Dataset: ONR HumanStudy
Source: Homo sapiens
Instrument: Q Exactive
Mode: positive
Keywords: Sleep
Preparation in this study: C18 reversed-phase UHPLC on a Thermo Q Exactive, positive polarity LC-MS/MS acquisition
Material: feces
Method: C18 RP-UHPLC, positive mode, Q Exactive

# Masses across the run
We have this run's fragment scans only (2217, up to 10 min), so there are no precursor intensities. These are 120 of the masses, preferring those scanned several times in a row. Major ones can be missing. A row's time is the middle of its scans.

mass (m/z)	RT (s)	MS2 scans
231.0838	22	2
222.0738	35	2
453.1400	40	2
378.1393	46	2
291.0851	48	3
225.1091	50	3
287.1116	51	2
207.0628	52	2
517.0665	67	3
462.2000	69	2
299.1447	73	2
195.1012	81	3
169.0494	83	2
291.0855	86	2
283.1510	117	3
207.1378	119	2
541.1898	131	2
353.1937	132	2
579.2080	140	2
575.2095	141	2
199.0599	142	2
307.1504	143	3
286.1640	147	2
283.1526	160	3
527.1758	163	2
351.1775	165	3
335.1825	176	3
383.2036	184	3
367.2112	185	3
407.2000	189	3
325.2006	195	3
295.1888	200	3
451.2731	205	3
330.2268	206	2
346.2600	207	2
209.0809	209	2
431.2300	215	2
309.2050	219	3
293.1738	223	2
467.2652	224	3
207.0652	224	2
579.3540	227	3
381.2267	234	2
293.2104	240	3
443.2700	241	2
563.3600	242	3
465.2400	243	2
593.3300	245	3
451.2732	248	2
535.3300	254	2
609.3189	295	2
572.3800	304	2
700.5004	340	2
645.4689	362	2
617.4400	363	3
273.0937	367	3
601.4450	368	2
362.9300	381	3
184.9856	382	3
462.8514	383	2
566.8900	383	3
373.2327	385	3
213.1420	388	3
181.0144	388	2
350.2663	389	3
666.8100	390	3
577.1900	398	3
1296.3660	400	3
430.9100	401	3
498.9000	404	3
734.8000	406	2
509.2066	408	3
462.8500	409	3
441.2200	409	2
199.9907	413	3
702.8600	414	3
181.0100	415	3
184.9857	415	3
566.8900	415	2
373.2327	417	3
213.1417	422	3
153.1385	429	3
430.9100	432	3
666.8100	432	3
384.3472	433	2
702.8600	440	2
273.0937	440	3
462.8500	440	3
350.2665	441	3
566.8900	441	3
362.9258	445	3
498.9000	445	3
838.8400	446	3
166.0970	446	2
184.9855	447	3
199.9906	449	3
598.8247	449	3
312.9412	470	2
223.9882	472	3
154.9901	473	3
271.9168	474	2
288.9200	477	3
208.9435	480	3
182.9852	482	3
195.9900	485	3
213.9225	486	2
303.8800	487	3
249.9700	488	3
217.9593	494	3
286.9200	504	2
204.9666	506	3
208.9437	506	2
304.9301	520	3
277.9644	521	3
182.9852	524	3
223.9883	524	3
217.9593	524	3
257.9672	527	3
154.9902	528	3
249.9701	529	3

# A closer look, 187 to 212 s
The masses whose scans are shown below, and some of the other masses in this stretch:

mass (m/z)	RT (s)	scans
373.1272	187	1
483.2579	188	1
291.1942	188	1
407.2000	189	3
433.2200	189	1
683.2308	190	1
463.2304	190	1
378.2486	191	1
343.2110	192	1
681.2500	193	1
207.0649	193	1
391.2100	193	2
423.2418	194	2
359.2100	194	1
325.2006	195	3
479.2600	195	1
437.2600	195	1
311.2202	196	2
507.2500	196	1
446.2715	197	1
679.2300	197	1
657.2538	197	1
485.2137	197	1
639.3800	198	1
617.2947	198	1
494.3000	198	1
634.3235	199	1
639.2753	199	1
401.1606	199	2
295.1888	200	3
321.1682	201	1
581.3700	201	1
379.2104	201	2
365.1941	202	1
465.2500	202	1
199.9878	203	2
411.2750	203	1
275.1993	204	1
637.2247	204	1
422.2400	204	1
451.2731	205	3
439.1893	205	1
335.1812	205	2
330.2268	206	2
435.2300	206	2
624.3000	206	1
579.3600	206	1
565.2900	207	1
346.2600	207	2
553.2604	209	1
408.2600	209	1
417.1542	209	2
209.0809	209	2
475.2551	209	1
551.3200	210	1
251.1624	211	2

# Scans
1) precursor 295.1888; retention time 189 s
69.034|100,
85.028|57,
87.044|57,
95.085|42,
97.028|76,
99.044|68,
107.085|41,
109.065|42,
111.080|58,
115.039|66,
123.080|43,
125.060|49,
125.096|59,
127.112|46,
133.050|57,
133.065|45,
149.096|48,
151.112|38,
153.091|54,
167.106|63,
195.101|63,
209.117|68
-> Candidate ion formulas, none certain: C17H27O4+ 0.56. If right, neutral C17H26O4, [M+H]+. Assuming C17H27O4+: fragments: 209.117 C12H17O3+, 195.101 C11H15O3+, 167.106 C10H15O2+, 153.091 C9H13O2+, 151.112 C10H15O+, 149.096 C10H13O+, 133.065 C9H9O+, 133.050 C5H9O4+, 127.112 C8H15O+, 125.060 C7H9O2+, 115.039 C5H7O3+, 111.080 C7H11O+, 109.065 C7H9O+, 107.085 C8H11+, 99.044 C5H7O2+, 97.028 C5H5O2+, 95.085 C7H11+, 87.044 C4H7O2+, 85.028 C4H5O2+, 69.034 C4H5O+. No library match. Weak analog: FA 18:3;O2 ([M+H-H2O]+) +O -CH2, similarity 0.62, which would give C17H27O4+.

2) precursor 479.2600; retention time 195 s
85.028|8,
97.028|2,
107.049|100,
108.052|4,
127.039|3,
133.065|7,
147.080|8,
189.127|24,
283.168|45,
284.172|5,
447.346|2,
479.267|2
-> Best ion formula, uncertain: C26H39O8+. This scan alone may not settle the call. Confidence 0.60.
Peaks:
- m/z 85.028 C4H5O2+
- m/z 107.049 C7H7O+
- m/z 133.065 C9H9O+
- m/z 147.080 C10H11O+
- m/z 189.127 C13H17O+
- m/z 283.168 C19H23O2+
- m/z 479.267 precursor

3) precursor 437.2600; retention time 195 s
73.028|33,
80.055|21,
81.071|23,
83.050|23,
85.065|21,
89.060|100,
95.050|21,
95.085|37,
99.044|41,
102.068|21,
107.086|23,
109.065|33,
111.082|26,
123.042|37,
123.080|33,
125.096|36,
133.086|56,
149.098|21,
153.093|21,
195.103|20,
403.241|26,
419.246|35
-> By mass alone: 111.082 C7H11O+, 107.086 C8H11+, 89.060 C4H9O2+, 81.071 C6H9+, 73.028 C3H5O2+. Possible markers: 89.060 (polyethylene glycol unit). Candidate ion formulas, none certain: C18H37N4O8+ 0.21. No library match.

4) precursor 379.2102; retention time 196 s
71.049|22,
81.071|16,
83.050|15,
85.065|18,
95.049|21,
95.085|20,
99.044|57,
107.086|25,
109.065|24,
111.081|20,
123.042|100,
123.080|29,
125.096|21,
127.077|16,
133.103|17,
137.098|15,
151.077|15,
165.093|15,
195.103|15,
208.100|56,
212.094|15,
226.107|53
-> Best ion formula, uncertain: C19H32NaO6+. This ion alone may not settle the call. Confidence 0.68.
Peaks:
- m/z 71.049 C4H7O+
- m/z 81.071 C6H9+
- m/z 83.050 C5H7O+
- m/z 85.065 C5H9O+
- m/z 95.049 C6H7O+
- m/z 95.085 C7H11+
- m/z 99.044 C5H7O2+
- m/z 107.086 C8H11+
- m/z 109.065 C7H9O+
- m/z 111.081 C7H11O+
- m/z 123.042 C5H8NaO2+

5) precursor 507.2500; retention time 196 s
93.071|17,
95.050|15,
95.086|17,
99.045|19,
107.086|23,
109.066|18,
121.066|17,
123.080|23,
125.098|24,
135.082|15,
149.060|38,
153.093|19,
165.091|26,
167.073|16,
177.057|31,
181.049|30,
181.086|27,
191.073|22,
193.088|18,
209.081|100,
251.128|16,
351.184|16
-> By mass alone: 109.066 C7H9O+, 107.086 C8H11+, 99.045 C5H7O2+, 95.086 C7H11+, 95.050 C6H7O+, 93.071 C7H9+. No confident formula. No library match.

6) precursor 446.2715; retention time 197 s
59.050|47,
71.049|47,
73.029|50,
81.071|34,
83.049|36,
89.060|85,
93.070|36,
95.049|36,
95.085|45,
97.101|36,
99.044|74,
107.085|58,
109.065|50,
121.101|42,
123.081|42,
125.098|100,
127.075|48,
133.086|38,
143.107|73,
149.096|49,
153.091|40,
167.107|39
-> The ion is C22H40NO8+. Confidence 0.93.
Peaks:
- m/z 59.050 C3H7O+
- m/z 71.049 C4H7O+
- m/z 73.029 C3H5O2+
- m/z 81.071 C6H9+
- m/z 83.049 C5H7O+
- m/z 89.060 C4H9O2+
- m/z 93.070 C7H9+
- m/z 95.049 C6H7O+
- m/z 95.085 C7H11+
- m/z 97.101 C7H13+
- m/z 99.044 C5H7O2+
- m/z 107.085 C8H11+
- m/z 109.065 C7H9O+
- m/z 121.101 C9H13+
- m/z 127.075 C7H11O2+
- m/z 133.086 C6H13O3+
- m/z 143.107 C8H15O2+
- m/z 149.096 C10H13O+
- m/z 153.091 C9H13O2+
- m/z 167.107 C10H15O2+

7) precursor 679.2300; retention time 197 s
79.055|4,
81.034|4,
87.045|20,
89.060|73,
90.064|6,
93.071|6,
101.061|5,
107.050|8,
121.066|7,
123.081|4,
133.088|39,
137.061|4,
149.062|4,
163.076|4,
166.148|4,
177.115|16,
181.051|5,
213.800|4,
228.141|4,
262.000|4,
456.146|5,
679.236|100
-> C34H40NaO13+; most likely C34H40O13 as [M+Na]+. No structure assigned. Confidence 0.92. Likely class: Tannins. This ion alone may not settle the call.
Peaks:
- m/z 79.055 C6H7+
- m/z 81.034 C5H5O+
- m/z 87.045 C4H7O2+
- m/z 89.060 C4H9O2+
- m/z 93.071 C7H9+
- m/z 101.061 C5H9O2+
- m/z 107.050 C7H7O+
- m/z 163.076 C10H11O2+
- m/z 181.051 C9H9O4+
- m/z 679.236 precursor

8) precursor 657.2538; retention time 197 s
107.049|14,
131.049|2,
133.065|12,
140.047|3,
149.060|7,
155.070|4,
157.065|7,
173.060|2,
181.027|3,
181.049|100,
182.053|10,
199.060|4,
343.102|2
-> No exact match. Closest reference: a known compound, O=C(CCc1ccc(O)cc1)CC(CCc1ccc(O)cc1)OC1OC(COC(=O)C=Cc2ccc(O)cc2)C(O)C(O)C1O ([M+H]+ 623.2487), shifted by +34.0055 (+H2O2). That gives C34H40O13 ([M+H]+). Most simply two hydroxyls across a double bond, position undetermined.
Peaks:
- m/z 107.049 C7H7O+
- m/z 131.049 C9H7O+
- m/z 133.065 C9H9O+
- m/z 149.060 C9H9O2+
- m/z 157.065 C11H9O+
- m/z 173.060 C11H9O2+
- m/z 181.049 C9H9O4+
- m/z 199.060 C9H11O5+

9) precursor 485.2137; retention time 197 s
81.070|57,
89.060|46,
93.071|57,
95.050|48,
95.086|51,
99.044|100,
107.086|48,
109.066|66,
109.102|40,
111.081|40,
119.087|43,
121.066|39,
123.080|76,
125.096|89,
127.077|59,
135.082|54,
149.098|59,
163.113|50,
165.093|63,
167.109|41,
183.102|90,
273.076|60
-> Best ion formula, uncertain: C25H34NaO8+. This ion alone may not settle the call. Confidence 0.67.
Peaks:
- m/z 81.070 C6H9+
- m/z 89.060 C4H9O2+
- m/z 93.071 C7H9+
- m/z 95.050 C6H7O+
- m/z 95.086 C7H11+
- m/z 99.044 C5H7O2+
- m/z 107.086 C8H11+
- m/z 109.066 C7H9O+
- m/z 109.102 C8H13+
- m/z 111.081 C7H11O+
- m/z 119.087 C9H11+
- m/z 121.066 C8H9O+
- m/z 127.077 C7H11O2+
- m/z 163.113 C11H15O+
- m/z 183.102 C10H15O3+
- m/z 273.076 C15H13O5+

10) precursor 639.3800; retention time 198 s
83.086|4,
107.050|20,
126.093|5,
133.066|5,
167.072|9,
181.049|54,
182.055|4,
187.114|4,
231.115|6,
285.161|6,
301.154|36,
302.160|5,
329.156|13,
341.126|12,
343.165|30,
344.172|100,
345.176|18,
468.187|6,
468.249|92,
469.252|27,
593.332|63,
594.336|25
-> C35H51N4O7+; most likely C35H50N4O7 as [M+H]+. No structure assigned. This scan alone may not settle the call. Confidence 0.78.
Peaks:
- m/z 107.050 C7H7O+
- m/z 126.093 C7H12NO+
- m/z 285.161 C17H21N2O2+
- m/z 301.154 C17H21N2O3+
- m/z 329.156 C23H21O2+
- m/z 343.165 C19H23N2O4+
- m/z 468.249 C26H34N3O5+
- m/z 593.332 C33H45N4O6+

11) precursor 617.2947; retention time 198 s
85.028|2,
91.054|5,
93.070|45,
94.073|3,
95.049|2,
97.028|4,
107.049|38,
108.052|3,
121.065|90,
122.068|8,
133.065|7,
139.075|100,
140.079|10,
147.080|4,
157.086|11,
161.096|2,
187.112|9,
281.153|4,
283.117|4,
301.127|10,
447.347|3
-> Best ion formula, uncertain: C33H45O11+. Confidence 0.79.
Peaks:
- m/z 91.054 C7H7+
- m/z 93.070 C7H9+
- m/z 97.028 C5H5O2+
- m/z 107.049 C7H7O+
- m/z 121.065 C8H9O+
- m/z 133.065 C9H9O+
- m/z 139.075 C8H11O2+
- m/z 157.086 C8H13O3+
- m/z 187.112 C13H15O+
- m/z 301.127 C14H21O7+

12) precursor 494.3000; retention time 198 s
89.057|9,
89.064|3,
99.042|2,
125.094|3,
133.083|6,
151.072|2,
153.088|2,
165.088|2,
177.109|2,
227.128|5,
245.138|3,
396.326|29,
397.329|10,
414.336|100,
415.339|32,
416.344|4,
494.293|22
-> Precursor loses HPO3 to 414.336, H3PO4 to 396.326. No confident formula. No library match.

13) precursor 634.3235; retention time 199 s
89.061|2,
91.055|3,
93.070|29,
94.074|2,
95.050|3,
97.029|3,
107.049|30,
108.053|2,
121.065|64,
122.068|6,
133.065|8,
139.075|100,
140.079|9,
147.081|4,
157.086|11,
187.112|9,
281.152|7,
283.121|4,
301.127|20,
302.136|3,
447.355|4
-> C33H48NO11+; most likely C33H44O11 as [M+NH4]+. No structure assigned. Confidence 0.99.
Peaks:
- m/z 93.070 C7H9+
- m/z 107.049 C7H7O+
- m/z 121.065 C8H9O+
- m/z 133.065 C9H9O+
- m/z 139.075 C8H11O2+
- m/z 147.081 C10H11O+
- m/z 157.086 C8H13O3+
- m/z 187.112 C13H15O+
- m/z 281.152 C19H21O2+
- m/z 301.127 C14H21O7+

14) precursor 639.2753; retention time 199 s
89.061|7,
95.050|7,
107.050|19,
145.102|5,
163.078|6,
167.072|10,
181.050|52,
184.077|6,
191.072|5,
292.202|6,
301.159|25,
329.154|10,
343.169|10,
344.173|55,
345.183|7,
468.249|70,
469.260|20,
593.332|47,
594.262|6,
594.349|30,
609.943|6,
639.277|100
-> Comes out with scan 13, and together they fit one molecule, C33H44O11, as [M+NH4]+ there and [M+Na]+ here. That would make the ion C33H44NaO11+.
Peaks:
- m/z 89.061 C4H9O2+
- m/z 95.050 C6H7O+
- m/z 107.050 C7H7O+
- m/z 145.102 C11H13+
- m/z 181.050 C9H9O4+
- m/z 191.072 C11H11O3+
- m/z 301.159 C22H21O+
- m/z 639.277 precursor

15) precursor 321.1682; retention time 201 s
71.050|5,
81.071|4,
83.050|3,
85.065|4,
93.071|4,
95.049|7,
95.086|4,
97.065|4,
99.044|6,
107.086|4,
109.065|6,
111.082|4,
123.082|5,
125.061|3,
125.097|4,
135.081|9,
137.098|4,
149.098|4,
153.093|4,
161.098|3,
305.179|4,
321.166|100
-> Best ion formula, uncertain: C16H26NaO5+. This scan alone may not settle the call. Confidence 0.81.
Peaks:
- m/z 71.050 C4H7O+
- m/z 81.071 C6H9+
- m/z 83.050 C5H7O+
- m/z 85.065 C5H9O+
- m/z 93.071 C7H9+
- m/z 95.049 C6H7O+
- m/z 95.086 C7H11+
- m/z 97.065 C6H9O+
- m/z 99.044 C5H7O2+
- m/z 107.086 C8H11+
- m/z 109.065 C7H9O+
- m/z 111.082 C7H11O+
- m/z 125.061 C7H9O2+
- m/z 321.166 precursor

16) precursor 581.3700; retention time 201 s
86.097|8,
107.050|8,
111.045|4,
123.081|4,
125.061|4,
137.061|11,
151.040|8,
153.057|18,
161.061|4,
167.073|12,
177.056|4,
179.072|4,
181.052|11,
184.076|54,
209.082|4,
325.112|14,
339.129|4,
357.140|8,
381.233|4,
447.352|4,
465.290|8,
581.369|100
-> By mass alone: 125.061 C7H9O2+, 86.097 C5H12N+. No confident formula. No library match.

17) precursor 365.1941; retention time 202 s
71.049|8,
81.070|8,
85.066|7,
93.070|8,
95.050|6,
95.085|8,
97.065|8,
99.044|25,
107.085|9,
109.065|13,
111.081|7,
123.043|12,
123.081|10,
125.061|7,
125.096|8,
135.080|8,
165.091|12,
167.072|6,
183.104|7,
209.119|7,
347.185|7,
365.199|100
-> Best ion formula, uncertain: C20H29O6+. This spectrum alone may not be enough to confirm it. Confidence 0.53.
Peaks:
- m/z 71.049 C4H7O+
- m/z 81.070 C6H9+
- m/z 85.066 C5H9O+
- m/z 93.070 C7H9+
- m/z 95.050 C6H7O+
- m/z 95.085 C7H11+
- m/z 97.065 C6H9O+
- m/z 99.044 C5H7O2+
- m/z 107.085 C8H11+
- m/z 109.065 C7H9O+
- m/z 111.081 C7H11O+
- m/z 123.043 C7H7O2+
- m/z 125.061 C7H9O2+
- m/z 165.091 C10H13O2+
- m/z 209.119 C12H17O3+
- m/z 347.185 C20H27O5+
- m/z 365.199 precursor

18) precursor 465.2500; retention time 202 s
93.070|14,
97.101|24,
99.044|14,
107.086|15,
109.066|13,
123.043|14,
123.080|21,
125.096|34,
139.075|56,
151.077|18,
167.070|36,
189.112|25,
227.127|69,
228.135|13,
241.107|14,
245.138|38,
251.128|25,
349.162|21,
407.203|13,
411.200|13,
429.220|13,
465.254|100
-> Best ion formula, uncertain: C21H38NO10+.

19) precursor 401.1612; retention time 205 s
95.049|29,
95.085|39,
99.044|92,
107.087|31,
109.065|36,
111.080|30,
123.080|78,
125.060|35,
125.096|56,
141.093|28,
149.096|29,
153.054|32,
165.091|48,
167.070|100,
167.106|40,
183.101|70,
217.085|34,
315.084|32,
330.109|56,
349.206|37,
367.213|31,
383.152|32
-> Precursor loses H2O to 383.152. By mass alone: 107.087 C8H11+, 95.085 C7H11+. Candidate ion formulas, none certain: C22H25O7+ 0.48; C23H21N4O3+ 0.08. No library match.

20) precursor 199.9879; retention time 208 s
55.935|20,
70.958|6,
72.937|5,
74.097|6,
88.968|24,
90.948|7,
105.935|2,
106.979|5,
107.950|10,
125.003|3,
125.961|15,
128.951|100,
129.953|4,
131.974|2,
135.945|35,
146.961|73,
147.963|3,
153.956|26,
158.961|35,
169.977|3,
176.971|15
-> Reads as inorganic or metal-containing ion. Confidence 0.80.

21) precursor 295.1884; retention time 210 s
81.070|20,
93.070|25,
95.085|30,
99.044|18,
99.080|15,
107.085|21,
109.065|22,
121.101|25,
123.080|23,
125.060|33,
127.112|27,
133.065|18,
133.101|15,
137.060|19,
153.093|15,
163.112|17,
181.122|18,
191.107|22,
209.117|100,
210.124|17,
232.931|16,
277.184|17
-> C17H27O4+; most likely C17H26O4 as [M+H]+. No structure assigned. Confidence 0.88.
Peaks:
- m/z 81.070 C6H9+
- m/z 93.070 C7H9+
- m/z 95.085 C7H11+
- m/z 99.044 C5H7O2+
- m/z 99.080 C6H11O+
- m/z 107.085 C8H11+
- m/z 109.065 C7H9O+
- m/z 121.101 C9H13+
- m/z 125.060 C7H9O2+
- m/z 127.112 C8H15O+
- m/z 133.065 C9H9O+
- m/z 133.101 C10H13+
- m/z 137.060 C8H9O2+
- m/z 163.112 C11H15O+
- m/z 181.122 C11H17O2+
- m/z 191.107 C12H15O2+
- m/z 209.117 C12H17O3+

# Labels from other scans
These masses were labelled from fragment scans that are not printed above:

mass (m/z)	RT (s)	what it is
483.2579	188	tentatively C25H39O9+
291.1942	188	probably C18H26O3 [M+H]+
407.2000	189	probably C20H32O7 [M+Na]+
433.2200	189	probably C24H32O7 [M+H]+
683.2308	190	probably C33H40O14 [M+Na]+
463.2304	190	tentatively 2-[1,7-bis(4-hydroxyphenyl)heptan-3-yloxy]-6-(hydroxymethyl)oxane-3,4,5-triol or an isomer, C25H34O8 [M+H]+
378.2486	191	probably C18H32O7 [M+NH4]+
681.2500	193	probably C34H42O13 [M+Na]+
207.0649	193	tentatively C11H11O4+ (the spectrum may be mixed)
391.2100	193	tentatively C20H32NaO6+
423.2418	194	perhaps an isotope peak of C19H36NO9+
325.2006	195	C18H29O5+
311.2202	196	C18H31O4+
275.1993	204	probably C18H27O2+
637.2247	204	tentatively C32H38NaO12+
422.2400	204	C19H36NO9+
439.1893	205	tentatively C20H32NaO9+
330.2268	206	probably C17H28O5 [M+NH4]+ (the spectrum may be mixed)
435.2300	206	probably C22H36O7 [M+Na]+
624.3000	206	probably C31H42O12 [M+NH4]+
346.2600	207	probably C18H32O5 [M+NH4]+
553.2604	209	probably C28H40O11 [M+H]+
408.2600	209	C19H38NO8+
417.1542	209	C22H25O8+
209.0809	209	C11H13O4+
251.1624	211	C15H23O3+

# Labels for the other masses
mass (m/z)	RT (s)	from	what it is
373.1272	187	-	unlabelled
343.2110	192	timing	probably [M+H-H2O]+ of the molecule that gives 378.2486 (C18H32O7)
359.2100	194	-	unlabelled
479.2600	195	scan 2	tentatively C26H39O8+
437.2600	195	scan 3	unlabelled
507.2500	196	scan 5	unlabelled
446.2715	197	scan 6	C22H40NO8+
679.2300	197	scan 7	probably C34H40O13 [M+Na]+
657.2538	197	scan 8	probably C34H40O13 [M+H]+
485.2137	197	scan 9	tentatively C25H34NaO8+
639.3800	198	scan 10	probably C35H50N4O7 [M+H]+
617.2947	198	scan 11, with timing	probably [M+H]+ of the molecule that gives 634.3235 (C33H44O11)
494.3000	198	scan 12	unlabelled
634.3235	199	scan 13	probably C33H44O11 [M+NH4]+
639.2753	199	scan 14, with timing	probably [M+Na]+ of the molecule that gives 634.3235 (C33H44O11)
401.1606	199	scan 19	unlabelled
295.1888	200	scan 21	probably C17H26O4 [M+H]+
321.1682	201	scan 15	tentatively C16H26NaO5+
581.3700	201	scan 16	unlabelled
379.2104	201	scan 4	tentatively C19H32NaO6+
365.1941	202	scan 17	tentatively C20H29O6+
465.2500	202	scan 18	perhaps an isotope peak of C21H38NO10+
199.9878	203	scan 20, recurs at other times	probably an inorganic or metal-containing ion (perhaps background, or a peak's tail)
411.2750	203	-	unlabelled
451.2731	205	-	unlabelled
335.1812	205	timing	probably [M+Na]+ of the molecule that gives 330.2268 (C17H28O5)
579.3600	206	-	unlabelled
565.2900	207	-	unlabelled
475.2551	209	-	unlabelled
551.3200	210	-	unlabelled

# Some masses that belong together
- At 191 s, 2 masses probably come from one molecule, C18H32O7: 378.2486 [M+NH4]+ and 343.2110 [M+H-H2O]+.
- At 199 s, 3 masses probably come from one molecule, C33H44O11: 634.3235 [M+NH4]+, 617.2947 [M+H]+ and 639.2753 [M+Na]+.
- At 206 s, 2 masses probably come from one molecule, C17H28O5: 330.2268 [M+NH4]+ and 335.1812 [M+Na]+.